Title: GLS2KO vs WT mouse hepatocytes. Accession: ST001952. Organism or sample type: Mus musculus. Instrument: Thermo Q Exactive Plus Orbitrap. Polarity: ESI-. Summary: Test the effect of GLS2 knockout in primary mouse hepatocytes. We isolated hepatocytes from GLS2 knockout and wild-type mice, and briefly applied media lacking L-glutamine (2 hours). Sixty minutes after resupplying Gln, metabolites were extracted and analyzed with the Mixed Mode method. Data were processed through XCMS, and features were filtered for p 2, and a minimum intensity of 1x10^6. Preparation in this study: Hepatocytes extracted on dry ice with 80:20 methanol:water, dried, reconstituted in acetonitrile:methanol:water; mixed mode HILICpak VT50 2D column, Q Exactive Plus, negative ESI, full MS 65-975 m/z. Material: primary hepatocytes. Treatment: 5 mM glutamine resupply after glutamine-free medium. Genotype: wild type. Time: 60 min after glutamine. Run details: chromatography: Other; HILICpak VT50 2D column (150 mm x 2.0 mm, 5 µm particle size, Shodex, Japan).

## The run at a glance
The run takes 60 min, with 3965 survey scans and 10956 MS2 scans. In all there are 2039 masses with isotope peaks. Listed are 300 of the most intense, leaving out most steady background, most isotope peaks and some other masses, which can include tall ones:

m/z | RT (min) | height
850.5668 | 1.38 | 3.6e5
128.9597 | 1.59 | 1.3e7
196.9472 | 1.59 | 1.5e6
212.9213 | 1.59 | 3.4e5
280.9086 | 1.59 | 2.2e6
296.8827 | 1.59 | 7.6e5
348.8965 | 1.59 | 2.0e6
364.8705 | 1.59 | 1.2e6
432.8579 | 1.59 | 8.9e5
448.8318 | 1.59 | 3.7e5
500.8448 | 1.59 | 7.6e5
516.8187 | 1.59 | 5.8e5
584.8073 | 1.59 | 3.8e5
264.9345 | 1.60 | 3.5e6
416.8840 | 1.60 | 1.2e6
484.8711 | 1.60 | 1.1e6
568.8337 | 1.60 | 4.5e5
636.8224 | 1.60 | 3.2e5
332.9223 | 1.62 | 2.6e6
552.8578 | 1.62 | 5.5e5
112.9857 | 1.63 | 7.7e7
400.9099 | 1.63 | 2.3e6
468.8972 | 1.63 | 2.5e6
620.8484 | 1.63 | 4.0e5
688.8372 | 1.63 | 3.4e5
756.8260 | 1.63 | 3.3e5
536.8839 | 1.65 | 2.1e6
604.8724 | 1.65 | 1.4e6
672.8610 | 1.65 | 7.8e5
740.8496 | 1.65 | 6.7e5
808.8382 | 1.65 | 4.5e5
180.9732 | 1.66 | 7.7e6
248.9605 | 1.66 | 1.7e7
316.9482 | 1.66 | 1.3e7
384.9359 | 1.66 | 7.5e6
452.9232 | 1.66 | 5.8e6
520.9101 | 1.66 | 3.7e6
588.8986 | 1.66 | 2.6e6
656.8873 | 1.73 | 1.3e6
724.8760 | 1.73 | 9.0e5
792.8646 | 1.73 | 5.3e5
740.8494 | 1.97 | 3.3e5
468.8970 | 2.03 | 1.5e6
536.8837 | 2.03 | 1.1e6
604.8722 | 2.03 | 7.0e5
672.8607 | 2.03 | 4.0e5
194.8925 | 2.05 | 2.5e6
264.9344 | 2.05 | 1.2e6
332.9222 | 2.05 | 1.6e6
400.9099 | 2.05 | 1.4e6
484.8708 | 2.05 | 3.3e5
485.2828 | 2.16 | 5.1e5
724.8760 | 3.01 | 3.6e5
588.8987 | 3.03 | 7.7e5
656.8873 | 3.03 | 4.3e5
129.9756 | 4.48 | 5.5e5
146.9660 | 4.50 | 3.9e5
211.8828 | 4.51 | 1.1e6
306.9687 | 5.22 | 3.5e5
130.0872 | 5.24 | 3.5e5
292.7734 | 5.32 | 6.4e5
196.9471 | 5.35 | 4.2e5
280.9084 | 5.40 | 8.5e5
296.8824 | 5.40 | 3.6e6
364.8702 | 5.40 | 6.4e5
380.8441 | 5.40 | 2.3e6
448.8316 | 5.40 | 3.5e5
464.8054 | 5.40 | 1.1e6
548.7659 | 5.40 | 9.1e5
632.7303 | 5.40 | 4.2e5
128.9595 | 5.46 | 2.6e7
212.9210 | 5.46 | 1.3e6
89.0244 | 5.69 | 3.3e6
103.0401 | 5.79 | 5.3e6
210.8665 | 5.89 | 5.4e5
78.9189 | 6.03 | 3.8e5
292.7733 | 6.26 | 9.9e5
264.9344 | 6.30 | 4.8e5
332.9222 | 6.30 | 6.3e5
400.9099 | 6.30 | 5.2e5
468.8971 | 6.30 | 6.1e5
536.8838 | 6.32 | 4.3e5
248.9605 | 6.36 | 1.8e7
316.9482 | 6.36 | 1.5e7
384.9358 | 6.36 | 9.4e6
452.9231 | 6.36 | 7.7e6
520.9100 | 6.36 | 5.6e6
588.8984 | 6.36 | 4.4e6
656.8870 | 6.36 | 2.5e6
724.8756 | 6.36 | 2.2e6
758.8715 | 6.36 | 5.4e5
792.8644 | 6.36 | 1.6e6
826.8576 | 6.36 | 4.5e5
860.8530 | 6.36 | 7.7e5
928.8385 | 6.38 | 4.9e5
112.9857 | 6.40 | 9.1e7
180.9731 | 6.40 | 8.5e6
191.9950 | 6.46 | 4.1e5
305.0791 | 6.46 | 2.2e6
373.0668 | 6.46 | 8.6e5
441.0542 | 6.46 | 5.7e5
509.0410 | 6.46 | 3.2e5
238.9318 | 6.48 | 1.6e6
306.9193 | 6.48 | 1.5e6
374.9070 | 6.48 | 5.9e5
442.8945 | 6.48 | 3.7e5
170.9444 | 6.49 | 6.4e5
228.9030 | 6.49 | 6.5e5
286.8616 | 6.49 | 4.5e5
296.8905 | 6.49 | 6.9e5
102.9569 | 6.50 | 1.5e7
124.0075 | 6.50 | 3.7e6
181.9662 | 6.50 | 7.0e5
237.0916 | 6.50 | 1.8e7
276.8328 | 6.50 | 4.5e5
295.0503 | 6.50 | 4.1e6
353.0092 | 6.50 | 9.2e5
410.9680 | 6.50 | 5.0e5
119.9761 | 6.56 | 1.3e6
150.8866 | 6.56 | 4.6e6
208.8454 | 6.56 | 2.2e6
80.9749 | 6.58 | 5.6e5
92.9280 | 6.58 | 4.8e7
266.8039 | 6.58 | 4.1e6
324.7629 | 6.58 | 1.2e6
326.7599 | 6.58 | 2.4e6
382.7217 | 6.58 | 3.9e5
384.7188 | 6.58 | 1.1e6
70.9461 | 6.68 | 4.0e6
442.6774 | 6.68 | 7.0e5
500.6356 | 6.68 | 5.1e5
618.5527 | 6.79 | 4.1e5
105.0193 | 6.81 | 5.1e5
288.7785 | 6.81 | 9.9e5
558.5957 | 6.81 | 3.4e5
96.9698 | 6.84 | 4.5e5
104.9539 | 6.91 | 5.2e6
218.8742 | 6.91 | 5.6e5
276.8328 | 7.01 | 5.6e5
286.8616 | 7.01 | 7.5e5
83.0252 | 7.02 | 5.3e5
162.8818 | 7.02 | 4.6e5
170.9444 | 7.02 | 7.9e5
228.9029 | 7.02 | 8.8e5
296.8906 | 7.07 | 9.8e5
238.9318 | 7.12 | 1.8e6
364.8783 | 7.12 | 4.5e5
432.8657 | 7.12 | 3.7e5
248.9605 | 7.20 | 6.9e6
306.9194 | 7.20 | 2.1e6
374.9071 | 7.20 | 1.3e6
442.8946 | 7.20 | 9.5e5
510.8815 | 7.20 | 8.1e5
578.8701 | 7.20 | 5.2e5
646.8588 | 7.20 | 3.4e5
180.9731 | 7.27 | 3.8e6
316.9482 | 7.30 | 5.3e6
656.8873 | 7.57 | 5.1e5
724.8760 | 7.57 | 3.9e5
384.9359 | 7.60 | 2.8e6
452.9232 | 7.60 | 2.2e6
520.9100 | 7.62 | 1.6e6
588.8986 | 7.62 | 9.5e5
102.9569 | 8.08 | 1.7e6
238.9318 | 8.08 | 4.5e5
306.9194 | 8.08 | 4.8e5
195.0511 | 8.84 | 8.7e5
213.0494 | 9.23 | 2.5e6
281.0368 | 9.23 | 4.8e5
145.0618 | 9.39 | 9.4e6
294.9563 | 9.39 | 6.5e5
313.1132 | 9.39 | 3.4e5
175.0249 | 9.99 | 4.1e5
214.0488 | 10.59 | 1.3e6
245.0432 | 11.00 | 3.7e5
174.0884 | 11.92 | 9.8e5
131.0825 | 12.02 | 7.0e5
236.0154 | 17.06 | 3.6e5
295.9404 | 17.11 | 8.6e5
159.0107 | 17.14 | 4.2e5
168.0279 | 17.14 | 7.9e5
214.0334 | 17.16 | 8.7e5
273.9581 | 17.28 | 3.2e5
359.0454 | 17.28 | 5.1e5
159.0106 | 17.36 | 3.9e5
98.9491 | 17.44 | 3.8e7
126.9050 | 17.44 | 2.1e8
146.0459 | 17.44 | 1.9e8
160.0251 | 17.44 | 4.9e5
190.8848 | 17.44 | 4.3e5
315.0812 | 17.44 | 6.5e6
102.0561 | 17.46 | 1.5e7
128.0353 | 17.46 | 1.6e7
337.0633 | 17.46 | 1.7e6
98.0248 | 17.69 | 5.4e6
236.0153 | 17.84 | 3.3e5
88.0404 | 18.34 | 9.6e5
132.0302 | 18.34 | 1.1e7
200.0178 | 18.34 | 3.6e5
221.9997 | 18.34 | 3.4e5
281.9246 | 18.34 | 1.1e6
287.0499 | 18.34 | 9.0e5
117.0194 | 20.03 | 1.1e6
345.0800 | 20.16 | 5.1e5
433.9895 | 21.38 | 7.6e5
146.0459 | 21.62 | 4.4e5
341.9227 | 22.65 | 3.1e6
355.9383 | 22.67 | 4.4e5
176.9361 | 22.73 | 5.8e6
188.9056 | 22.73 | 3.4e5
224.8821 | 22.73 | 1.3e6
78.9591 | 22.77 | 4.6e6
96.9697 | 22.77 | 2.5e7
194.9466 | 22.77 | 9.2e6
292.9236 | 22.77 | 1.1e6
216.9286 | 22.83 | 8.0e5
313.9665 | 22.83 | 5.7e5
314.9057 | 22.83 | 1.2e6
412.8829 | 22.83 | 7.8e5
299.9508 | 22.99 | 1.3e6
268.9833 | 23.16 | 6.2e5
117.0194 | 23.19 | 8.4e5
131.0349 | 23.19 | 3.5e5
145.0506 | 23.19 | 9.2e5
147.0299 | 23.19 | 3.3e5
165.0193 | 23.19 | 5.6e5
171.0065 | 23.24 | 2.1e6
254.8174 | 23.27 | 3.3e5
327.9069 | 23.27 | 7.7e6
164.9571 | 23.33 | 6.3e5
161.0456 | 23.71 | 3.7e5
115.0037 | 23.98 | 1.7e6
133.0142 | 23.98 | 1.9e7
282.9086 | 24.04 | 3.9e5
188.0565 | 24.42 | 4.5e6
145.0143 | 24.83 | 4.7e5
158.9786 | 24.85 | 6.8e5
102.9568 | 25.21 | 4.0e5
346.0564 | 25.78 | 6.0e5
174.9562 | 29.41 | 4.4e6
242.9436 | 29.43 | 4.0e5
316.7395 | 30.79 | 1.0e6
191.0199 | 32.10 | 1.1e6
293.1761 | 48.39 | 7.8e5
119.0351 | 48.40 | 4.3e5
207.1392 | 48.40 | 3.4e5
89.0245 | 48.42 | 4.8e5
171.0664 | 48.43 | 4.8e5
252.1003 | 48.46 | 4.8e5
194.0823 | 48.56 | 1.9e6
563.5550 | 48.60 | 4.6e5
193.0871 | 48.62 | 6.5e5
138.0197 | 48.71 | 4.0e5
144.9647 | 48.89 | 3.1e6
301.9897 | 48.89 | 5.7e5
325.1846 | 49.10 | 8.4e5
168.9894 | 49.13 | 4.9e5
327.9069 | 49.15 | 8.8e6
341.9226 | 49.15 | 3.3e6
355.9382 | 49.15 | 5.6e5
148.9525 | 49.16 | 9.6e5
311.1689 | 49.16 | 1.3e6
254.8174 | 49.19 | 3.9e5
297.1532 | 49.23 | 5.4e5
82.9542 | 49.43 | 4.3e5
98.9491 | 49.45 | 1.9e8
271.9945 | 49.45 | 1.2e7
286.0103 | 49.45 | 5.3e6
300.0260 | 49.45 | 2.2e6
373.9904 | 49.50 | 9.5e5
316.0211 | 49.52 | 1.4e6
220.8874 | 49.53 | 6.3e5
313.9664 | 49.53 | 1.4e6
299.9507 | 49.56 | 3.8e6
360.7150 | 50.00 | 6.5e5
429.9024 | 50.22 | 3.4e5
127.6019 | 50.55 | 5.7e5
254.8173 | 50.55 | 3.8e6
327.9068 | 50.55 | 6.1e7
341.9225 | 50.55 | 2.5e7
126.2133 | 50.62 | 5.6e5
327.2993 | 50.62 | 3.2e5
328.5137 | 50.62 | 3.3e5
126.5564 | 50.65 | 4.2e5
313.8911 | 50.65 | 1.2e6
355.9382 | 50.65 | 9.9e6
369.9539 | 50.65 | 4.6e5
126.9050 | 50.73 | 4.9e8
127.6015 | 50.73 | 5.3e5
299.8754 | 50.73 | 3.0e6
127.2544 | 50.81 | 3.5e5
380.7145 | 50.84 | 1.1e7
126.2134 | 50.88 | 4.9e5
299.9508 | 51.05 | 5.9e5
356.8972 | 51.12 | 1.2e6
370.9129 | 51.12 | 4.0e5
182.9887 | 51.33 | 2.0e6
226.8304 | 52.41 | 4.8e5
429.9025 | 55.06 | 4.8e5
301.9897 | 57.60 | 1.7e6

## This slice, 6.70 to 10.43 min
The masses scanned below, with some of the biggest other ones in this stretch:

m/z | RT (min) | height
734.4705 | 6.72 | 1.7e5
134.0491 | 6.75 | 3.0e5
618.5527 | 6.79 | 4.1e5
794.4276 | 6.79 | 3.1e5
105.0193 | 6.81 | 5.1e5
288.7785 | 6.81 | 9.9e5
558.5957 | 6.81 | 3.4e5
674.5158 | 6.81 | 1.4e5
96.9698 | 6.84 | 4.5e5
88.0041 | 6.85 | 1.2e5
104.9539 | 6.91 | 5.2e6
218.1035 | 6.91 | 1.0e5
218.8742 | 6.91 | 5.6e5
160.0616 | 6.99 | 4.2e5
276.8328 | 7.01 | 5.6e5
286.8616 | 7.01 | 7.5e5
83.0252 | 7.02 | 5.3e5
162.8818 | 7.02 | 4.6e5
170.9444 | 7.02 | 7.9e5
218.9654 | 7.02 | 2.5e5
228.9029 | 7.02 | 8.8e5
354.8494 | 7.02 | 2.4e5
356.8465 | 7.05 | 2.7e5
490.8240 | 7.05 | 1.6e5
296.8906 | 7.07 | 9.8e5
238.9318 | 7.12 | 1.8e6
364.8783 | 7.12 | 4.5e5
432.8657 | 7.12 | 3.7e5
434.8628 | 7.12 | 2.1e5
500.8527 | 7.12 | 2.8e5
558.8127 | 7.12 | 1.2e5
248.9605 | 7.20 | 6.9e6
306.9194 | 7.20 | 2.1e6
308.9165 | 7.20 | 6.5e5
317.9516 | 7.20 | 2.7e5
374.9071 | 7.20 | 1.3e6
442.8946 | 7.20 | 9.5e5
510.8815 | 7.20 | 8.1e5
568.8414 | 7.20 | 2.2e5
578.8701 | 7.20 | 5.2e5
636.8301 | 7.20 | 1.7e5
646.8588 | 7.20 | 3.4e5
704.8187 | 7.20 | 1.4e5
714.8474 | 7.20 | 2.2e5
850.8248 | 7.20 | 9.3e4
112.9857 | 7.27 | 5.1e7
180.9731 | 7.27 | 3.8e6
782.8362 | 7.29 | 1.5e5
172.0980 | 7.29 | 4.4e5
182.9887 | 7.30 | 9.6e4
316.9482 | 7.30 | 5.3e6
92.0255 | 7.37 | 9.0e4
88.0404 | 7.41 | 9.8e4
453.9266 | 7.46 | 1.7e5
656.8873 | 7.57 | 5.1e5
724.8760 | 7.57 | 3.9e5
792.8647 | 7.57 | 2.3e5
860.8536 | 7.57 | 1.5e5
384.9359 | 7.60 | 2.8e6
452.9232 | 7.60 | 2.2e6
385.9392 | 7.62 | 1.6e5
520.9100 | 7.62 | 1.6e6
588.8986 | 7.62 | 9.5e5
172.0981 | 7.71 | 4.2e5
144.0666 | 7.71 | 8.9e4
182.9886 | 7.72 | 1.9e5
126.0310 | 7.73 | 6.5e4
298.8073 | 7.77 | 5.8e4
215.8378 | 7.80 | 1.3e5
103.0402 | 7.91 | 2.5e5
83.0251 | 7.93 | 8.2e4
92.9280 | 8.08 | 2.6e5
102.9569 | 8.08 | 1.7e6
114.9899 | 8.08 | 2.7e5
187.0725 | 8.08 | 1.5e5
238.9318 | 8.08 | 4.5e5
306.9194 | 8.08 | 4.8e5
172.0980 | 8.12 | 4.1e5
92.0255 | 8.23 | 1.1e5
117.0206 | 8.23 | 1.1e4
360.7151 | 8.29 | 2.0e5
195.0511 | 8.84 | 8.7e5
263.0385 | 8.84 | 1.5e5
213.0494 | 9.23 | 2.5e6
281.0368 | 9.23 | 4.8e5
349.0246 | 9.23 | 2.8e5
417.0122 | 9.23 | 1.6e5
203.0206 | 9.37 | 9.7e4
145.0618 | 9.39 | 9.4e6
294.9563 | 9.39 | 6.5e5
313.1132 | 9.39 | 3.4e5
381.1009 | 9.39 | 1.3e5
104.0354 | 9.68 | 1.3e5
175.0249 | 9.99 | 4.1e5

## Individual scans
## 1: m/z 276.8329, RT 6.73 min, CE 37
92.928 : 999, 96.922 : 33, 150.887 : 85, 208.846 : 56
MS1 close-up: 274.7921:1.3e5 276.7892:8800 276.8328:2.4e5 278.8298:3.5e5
Likely inorganic or metal-containing ion.

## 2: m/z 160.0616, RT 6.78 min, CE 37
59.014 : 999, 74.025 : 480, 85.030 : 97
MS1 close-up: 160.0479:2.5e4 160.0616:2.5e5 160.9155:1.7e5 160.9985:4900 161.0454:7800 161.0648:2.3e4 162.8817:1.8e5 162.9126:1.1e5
Likely formula C6H11NO4 ([M-H]-, ion C6H10NO4-).
Assigned peaks:
- 85.030 = C4H5O2-
- 74.025 = C2H4NO2-
- 59.014 = C2H3O2-
Candidates for C6H11NO4 [M-H]-, with the chance of each:
- 4-[acetyl(hydroxy)amino]butanoic acid, CC(=O)N(O)CCCC(=O)O (0.26)
- none of these (0.74)

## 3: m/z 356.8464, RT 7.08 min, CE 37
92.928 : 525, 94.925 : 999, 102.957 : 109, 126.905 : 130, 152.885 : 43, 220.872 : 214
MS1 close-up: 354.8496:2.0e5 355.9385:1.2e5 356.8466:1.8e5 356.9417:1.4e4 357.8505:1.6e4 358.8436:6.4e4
Likely inorganic or metal-containing ion.

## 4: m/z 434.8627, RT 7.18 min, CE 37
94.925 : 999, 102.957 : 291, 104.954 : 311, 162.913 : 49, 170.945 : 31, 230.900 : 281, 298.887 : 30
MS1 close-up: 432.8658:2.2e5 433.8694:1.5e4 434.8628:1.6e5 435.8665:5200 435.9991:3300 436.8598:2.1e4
Likely inorganic or metal-containing ion.

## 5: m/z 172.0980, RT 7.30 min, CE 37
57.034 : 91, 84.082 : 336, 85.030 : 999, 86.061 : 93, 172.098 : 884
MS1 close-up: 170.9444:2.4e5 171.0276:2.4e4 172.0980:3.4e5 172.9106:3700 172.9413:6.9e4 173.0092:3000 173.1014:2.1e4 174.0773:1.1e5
Likely formula C8H15NO3 ([M-H]-, ion C8H14NO3-).
Assigned peaks:
- 172.098 = C8H14NO3- (precursor)
- 86.061 = C4H8NO-
- 85.030 = C4H5O2-
- 84.082 = C5H10N-
- 57.034 = C3H5O-
Candidates for C8H15NO3 [M-H]-, with the chance of each:
- CC(C)(C(=O)O)N1CCOCC1 (0.33)
- none of these (0.67)

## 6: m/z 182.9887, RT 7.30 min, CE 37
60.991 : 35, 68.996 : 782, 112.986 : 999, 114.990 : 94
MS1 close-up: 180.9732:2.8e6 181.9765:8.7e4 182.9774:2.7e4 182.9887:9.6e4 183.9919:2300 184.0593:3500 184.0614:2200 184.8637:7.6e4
The ion is C3HF6O2-.
Assigned peaks:
- 112.986 = C2F3O2-
- 68.996 = CF3-

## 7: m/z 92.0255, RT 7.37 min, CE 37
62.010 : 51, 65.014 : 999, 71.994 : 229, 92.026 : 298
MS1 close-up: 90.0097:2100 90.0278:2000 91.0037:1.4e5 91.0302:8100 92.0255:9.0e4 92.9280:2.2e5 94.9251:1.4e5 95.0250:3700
Likely formula C4H3N3 ([M-H]-, ion C4H2N3-).
Assigned peaks:
- 92.026 = C4H2N3- (precursor)
- 65.014 = C3HN2-
Candidates for C4H3N3 [M-H]-, with the chance of each:
- 2-(aminomethylidene)propanedinitrile, N#CC(C#N)=CN (0.14)
- 1H-pyrazole-3-carbonitrile, N#Cc1cc[nH]n1 (0.03)
- none of these (0.83)

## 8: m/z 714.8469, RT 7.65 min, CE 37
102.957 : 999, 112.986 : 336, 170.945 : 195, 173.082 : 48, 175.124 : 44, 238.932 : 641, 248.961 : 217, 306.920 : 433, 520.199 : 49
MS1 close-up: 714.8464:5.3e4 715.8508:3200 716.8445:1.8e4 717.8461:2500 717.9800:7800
Probably not a sample metabolite as such: salt cluster ion, C10H10O20ClNa10-.

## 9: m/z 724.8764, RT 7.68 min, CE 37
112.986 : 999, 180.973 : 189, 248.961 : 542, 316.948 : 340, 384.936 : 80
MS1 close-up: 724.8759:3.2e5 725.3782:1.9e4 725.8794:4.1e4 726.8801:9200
Probably not a sample metabolite as such: salt cluster ion, C11H7O18F6Na8-.

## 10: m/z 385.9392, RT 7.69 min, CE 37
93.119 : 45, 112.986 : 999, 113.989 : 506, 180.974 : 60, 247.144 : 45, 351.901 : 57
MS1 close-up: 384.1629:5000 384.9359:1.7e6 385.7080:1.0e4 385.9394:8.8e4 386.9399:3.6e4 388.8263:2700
Likely inorganic or metal-containing ion.

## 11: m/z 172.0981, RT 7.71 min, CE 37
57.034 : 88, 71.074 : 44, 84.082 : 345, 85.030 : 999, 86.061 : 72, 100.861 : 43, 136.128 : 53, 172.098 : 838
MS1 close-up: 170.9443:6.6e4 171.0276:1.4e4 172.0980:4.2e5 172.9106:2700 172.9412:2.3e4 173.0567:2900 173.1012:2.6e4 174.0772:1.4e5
Likely formula C8H15NO3 ([M-H]-, ion C8H14NO3-).
Assigned peaks:
- 172.098 = C8H14NO3- (precursor)
- 86.061 = C4H8NO-
- 85.030 = C4H5O2-
- 84.082 = C5H10N-
- 57.034 = C3H5O-
Candidates for C8H15NO3 [M-H]-, with the chance of each:
- CC(C)(C(=O)O)N1CCOCC1 (0.33)
- none of these (0.67)

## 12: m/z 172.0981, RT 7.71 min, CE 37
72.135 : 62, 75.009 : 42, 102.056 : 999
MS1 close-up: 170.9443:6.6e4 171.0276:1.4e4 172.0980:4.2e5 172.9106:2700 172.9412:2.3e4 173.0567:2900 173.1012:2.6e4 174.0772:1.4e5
Likely formula C8H15NO3 ([M-H]-, ion C8H14NO3-).
Assigned peaks:
- 102.056 = C4H8NO2-
- 75.009 = C2H3O3-

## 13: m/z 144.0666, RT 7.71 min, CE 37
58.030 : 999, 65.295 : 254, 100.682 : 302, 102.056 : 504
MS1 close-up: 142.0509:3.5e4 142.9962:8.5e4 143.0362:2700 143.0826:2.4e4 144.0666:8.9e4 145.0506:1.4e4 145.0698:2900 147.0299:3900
[M-H]- of C6H11NO3; best candidate, uncertain: 4-acetamidobutanoate, CC(=O)NCCCC(=O)O. Class: Carboxylic acids and derivatives.
Assigned peaks:
- 102.056 = C4H8NO2-
- 58.030 = C2H4NO-
Candidates for C6H11NO3 [M-H]-, with the chance of each:
- 4-acetamidobutanoate, CC(=O)NCCCC(=O)O (0.69)
- 2-acetamidobutanoic acid, CCC(NC(C)=O)C(=O)O (0.03)
- 3-acetamidobutanoic acid, CC(=O)NC(C)CC(=O)O (0.03)
- none of these (0.25)

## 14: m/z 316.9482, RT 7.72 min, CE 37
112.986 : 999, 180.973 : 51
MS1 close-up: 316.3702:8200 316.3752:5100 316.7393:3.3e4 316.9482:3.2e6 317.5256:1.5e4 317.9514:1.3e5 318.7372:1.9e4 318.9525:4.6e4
Probably not a sample metabolite as such: salt cluster ion, C5HO6F6Na2-.

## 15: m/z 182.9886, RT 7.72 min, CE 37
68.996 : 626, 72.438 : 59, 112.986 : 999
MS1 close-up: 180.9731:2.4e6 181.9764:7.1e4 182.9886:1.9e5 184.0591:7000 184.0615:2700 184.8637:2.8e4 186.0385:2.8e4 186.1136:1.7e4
The ion is C3HF6O2-.
Assigned peaks:
- 112.986 = C2F3O2-
- 68.996 = CF3-

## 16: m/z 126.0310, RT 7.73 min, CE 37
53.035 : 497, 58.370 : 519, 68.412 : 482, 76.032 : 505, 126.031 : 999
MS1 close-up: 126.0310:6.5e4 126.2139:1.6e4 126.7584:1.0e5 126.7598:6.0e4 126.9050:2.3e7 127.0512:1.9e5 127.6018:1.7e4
Ion formula probably C4H4N3O2-. Another ion of the same compound would help confirm this. Some main peaks are unassigned, so the spectrum may be mixed.

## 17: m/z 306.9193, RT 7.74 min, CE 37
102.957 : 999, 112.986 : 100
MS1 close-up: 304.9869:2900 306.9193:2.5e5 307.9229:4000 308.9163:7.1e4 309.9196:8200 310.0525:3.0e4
Probably not a sample metabolite as such: salt cluster ion, C4O4ClF6Na2-.

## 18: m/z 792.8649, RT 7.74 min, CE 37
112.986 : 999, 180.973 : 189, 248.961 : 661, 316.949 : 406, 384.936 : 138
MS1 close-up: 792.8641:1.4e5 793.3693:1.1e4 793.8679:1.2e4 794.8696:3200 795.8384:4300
Probably not a sample metabolite as such: salt cluster ion, C12H8O20F6Na9-.

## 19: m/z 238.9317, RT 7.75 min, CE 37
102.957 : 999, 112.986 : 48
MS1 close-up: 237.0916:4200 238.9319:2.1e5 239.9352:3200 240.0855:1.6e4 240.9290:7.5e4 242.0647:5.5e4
Likely inorganic or metal-containing ion.

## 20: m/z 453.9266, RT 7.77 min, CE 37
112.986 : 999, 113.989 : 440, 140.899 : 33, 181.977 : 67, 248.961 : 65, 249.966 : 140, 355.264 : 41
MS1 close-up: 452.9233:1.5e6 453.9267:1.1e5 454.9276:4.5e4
Likely inorganic or metal-containing ion.

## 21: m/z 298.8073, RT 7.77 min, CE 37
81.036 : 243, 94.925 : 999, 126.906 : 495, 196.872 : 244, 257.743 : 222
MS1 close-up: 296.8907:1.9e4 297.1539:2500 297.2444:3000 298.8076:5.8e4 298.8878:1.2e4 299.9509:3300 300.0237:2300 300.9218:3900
Likely inorganic or metal-containing ion.

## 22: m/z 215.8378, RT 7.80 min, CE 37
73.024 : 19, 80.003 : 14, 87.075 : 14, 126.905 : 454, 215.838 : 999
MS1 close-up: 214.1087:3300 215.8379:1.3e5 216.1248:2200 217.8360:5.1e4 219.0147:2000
Likely inorganic or metal-containing ion.

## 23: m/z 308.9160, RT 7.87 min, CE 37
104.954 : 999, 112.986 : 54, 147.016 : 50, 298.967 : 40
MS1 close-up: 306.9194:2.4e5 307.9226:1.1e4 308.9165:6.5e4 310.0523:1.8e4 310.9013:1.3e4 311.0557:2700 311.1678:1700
Likely inorganic or metal-containing ion.

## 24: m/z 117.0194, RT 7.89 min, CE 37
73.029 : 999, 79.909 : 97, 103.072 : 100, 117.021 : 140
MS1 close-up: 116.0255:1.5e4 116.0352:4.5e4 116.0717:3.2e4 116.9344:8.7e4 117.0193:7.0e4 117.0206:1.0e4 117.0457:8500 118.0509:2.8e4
Likely formula C4H6O4 ([M-H]-, ion C4H5O4-).
Assigned peaks:
- 117.021 = C4H5O4- (precursor)
- 73.029 = C3H5O2-
Candidates for C4H6O4 [M-H]-, with the chance of each:
- Succinic acid, O=C(O)CCC(=O)O (0.41)
- Methylmalonic acid, CC(C(=O)O)C(=O)O (0.05)
- CC(O)C(=O)C(=O)O (0.05)
- none of these (0.49)

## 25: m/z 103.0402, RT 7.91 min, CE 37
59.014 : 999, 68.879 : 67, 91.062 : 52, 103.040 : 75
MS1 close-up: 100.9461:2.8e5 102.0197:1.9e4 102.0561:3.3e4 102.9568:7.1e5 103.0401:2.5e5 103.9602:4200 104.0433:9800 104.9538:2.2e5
The ion is C4H7O3-.
Assigned peaks:
- 103.040 = C4H7O3- (precursor)
- 59.014 = C2H3O2-

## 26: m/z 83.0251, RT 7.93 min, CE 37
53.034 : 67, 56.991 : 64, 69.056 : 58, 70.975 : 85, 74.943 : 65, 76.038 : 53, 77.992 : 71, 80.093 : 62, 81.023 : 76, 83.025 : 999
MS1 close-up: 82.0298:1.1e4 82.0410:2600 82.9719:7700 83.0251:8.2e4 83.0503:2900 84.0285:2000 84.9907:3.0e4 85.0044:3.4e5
Ion formula probably C3H3N2O-.

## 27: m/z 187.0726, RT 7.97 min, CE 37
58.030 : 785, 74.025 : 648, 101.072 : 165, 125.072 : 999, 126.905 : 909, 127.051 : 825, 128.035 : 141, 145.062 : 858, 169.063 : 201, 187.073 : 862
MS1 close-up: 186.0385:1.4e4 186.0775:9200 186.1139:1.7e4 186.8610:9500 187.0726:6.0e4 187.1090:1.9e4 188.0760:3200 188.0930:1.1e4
The ion is C7H11N2O4-.
Assigned peaks:
- 187.073 = C7H11N2O4- (precursor)
- 145.062 = C5H9N2O3-
- 128.035 = C5H6NO3-
- 127.051 = C5H7N2O2-
- 125.072 = C6H9N2O-
- 101.072 = C4H9N2O-
- 74.025 = C2H4NO2-
- 58.030 = C2H4NO-

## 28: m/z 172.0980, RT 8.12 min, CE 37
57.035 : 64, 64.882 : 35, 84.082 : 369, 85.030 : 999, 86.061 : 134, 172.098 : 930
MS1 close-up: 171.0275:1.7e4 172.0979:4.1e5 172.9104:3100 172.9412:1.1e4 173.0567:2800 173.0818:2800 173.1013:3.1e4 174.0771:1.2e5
Likely formula C8H15NO3 ([M-H]-, ion C8H14NO3-).
Assigned peaks:
- 172.098 = C8H14NO3- (precursor)
- 86.061 = C4H8NO-
- 85.030 = C4H5O2-
- 84.082 = C5H10N-
- 57.035 = C3H5O-
Candidates for C8H15NO3 [M-H]-, with the chance of each:
- CC(C)(C(=O)O)N1CCOCC1 (0.33)
- none of these (0.67)

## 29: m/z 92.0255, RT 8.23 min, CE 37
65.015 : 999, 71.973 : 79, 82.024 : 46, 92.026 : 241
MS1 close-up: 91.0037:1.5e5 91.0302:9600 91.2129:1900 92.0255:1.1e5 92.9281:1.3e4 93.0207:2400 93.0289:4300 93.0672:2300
Likely formula C4H3N3 ([M-H]-, ion C4H2N3-).
Assigned peaks:
- 92.026 = C4H2N3- (precursor)
- 65.015 = C3HN2-
Candidates for C4H3N3 [M-H]-, with the chance of each:
- 2-(aminomethylidene)propanedinitrile, N#CC(C#N)=CN (0.14)
- 1H-pyrazole-3-carbonitrile, N#Cc1cc[nH]n1 (0.04)
- none of these (0.82)

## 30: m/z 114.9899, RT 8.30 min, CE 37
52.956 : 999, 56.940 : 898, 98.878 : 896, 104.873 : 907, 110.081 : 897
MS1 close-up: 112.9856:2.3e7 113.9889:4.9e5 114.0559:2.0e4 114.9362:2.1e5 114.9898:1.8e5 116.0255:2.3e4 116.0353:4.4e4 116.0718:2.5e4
Likely inorganic or metal-containing ion. The spectrum may be mixed.

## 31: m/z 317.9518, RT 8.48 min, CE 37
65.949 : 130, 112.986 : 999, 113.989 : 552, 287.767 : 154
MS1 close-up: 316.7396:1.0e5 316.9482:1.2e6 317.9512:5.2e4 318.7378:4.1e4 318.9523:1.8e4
Likely inorganic or metal-containing ion.

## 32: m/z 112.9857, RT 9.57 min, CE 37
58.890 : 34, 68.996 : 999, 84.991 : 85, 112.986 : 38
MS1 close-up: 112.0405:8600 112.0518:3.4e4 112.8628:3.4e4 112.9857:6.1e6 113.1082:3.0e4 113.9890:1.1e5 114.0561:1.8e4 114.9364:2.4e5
Likely formula C2HF3O2 ([M-H]-, ion C2F3O2-).
Assigned peaks:
- 112.986 = C2F3O2- (precursor)
- 84.991 = CF3O-
- 68.996 = CF3-
Candidates for C2HF3O2 [M-H]-, with the chance of each:
- Trifluoroacetic acid, O=C(O)C(F)(F)F (0.49)
- 2,2-difluoro-2-hydroxyacetyl fluoride, O=C(F)C(O)(F)F (0.15)
- fluoro 2,2-difluoroacetate, O=C(OF)C(F)F (0.03)
- none of these (0.33)

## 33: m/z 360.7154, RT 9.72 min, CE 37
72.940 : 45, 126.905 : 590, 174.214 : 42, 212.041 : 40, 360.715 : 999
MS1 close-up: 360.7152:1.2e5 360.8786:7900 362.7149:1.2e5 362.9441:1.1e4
Likely inorganic or metal-containing ion.

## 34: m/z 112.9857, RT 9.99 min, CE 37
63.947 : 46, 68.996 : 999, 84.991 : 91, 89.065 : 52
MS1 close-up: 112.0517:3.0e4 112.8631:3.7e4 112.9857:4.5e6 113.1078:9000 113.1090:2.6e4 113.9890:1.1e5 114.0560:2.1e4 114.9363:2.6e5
Likely formula C2HF3O2 ([M-H]-, ion C2F3O2-). A better scan would help confirm this.
Assigned peaks:
- 84.991 = CF3O-
- 68.996 = CF3-
Candidates for C2HF3O2 [M-H]-, with the chance of each:
- Trifluoroacetic acid, O=C(O)C(F)(F)F (0.48)
- 2,2-difluoro-2-hydroxyacetyl fluoride, O=C(F)C(O)(F)F (0.10)
- 3,3,4-trifluorodioxetane, FC1OOC1(F)F (0.04)
- none of these (0.38)

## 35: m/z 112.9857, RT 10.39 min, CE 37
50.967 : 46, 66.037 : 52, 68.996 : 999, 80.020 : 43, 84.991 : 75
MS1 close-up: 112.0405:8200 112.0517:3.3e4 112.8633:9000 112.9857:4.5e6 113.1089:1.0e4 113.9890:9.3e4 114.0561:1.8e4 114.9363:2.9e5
Likely formula C2HF3O2 ([M-H]-, ion C2F3O2-). Class: Carboxylic acids and derivatives.
Assigned peaks:
- 84.991 = CF3O-
- 68.996 = CF3-
Candidates for C2HF3O2 [M-H]-, with the chance of each:
- Trifluoroacetic acid, O=C(O)C(F)(F)F (0.44)
- 2,2-difluoro-2-hydroxyacetyl fluoride, O=C(F)C(O)(F)F (0.17)
- fluoro 2,2-difluoroacetate, O=C(OF)C(F)F (0.03)
- none of these (0.36)

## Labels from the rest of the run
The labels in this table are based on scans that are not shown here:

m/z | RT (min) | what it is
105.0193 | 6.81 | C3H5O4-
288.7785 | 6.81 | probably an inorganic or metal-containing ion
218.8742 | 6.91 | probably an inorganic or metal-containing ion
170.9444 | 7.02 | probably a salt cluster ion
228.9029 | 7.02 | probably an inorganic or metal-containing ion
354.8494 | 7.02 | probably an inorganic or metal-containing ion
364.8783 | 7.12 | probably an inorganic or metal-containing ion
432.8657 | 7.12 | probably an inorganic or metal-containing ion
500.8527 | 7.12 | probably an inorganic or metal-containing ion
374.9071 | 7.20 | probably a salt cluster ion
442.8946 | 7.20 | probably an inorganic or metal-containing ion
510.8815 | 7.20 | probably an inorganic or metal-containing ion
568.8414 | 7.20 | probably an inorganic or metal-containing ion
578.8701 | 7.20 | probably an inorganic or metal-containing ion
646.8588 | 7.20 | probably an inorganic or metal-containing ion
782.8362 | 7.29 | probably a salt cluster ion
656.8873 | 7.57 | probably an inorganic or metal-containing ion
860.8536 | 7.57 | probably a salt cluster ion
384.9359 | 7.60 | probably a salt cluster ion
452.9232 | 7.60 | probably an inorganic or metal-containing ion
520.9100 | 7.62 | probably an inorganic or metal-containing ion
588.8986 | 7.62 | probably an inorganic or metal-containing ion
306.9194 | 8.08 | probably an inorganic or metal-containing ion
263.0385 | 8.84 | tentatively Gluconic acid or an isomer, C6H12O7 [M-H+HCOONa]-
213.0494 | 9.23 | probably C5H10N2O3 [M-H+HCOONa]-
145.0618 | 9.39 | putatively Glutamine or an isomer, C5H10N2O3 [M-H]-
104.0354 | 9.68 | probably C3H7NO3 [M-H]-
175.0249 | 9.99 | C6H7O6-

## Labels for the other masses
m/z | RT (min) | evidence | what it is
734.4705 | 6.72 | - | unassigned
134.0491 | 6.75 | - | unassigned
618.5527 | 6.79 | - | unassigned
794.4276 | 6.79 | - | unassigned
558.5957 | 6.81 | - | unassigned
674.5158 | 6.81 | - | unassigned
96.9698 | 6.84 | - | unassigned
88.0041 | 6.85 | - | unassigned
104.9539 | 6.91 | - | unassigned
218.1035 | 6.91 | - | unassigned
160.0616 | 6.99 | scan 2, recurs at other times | probably C6H11NO4 [M-H]- (perhaps background, or a peak's tail)
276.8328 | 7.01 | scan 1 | probably an inorganic or metal-containing ion
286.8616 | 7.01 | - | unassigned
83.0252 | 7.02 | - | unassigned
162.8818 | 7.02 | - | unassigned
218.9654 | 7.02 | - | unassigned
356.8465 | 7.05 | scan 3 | probably an inorganic or metal-containing ion
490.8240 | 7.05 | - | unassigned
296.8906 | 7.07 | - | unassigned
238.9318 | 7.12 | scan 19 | probably an inorganic or metal-containing ion
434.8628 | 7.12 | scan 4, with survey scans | probably an isotope peak of 432.8657
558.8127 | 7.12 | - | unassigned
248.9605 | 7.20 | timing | probably [2M+Na-2H]- of the molecule that gives 112.9857 (C2HF3O2)
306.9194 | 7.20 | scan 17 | probably a salt cluster ion
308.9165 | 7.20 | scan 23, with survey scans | probably an isotope peak of 306.9194
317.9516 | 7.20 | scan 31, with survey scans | probably an isotope peak of 316.9482
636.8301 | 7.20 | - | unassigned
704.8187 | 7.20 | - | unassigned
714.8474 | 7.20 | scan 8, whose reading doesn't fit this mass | unassigned
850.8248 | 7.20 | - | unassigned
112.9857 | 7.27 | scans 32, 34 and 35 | probably C2HF3O2 [M-H]-
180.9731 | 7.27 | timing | probably [M-H+HCOONa]- of the molecule that gives 112.9857 (C2HF3O2)
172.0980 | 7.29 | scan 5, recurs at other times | probably C8H15NO3 [M-H]- (perhaps background, or a peak's tail)
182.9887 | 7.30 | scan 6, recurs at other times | C3HF6O2- (perhaps background, or a peak's tail)
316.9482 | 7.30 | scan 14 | probably a salt cluster ion
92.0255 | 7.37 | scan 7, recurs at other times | probably C4H3N3 [M-H]- (perhaps background, or a peak's tail)
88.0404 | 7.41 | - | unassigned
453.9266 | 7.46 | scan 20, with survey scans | probably an isotope peak of 452.9232
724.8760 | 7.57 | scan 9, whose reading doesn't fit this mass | unassigned
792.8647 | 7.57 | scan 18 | probably a salt cluster ion
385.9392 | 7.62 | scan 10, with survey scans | probably an isotope peak of 384.9359
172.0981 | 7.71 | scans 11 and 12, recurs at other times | probably C8H15NO3 [M-H]- (perhaps background, or a peak's tail)
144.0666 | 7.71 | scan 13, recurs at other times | tentatively 4-acetamidobutanoate, C6H11NO3 [M-H]- (perhaps background, or a peak's tail)
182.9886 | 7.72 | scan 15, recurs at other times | C3HF6O2- (perhaps background, or a peak's tail)
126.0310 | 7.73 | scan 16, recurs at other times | tentatively C4H4N3O2- (the spectrum may be mixed) (perhaps background, or a peak's tail)
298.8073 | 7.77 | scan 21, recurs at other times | probably an inorganic or metal-containing ion (perhaps background, or a peak's tail)
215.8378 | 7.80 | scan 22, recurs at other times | probably an inorganic or metal-containing ion (perhaps background, or a peak's tail)
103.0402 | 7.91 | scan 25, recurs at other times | C4H7O3- (perhaps background, or a peak's tail)
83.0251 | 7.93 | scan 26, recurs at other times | tentatively C3H3N2O- (perhaps background, or a peak's tail)
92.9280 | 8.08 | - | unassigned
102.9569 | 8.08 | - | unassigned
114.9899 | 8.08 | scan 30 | probably an inorganic or metal-containing ion
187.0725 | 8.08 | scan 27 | C7H11N2O4-
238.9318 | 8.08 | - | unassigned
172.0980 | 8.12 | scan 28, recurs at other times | probably C8H15NO3 [M-H]- (perhaps background, or a peak's tail)
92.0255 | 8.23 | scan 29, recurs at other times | probably C4H3N3 [M-H]- (perhaps background, or a peak's tail)
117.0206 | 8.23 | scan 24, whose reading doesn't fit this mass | unassigned
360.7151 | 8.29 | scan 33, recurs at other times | probably an inorganic or metal-containing ion (perhaps background, or a peak's tail)
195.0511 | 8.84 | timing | probably [M-H]- of the molecule that gives 263.0385 (tentatively Gluconic acid or an isomer)
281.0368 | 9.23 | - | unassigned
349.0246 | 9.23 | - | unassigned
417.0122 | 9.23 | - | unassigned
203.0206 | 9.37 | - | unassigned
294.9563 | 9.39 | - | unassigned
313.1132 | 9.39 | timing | probably [2M+Na-2H]- of the molecule that gives 145.0618 (putatively Glutamine or an isomer)
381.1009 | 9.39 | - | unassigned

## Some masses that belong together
- At 7.27 min, 3 masses probably come from one molecule, C2HF3O2: 112.9857 [M-H]-, 180.9731 [M-H+HCOONa]- and 248.9605 [2M+Na-2H]-.
- At 8.84 min, 2 masses probably come from one molecule, tentatively Gluconic acid or an isomer (C6H12O7): 263.0385 [M-H+HCOONa]- and 195.0511 [M-H]-.
- At 9.39 min, 2 masses probably come from one molecule, putatively Glutamine or an isomer (C5H10N2O3): 145.0618 [M-H]- and 313.1132 [2M+Na-2H]-.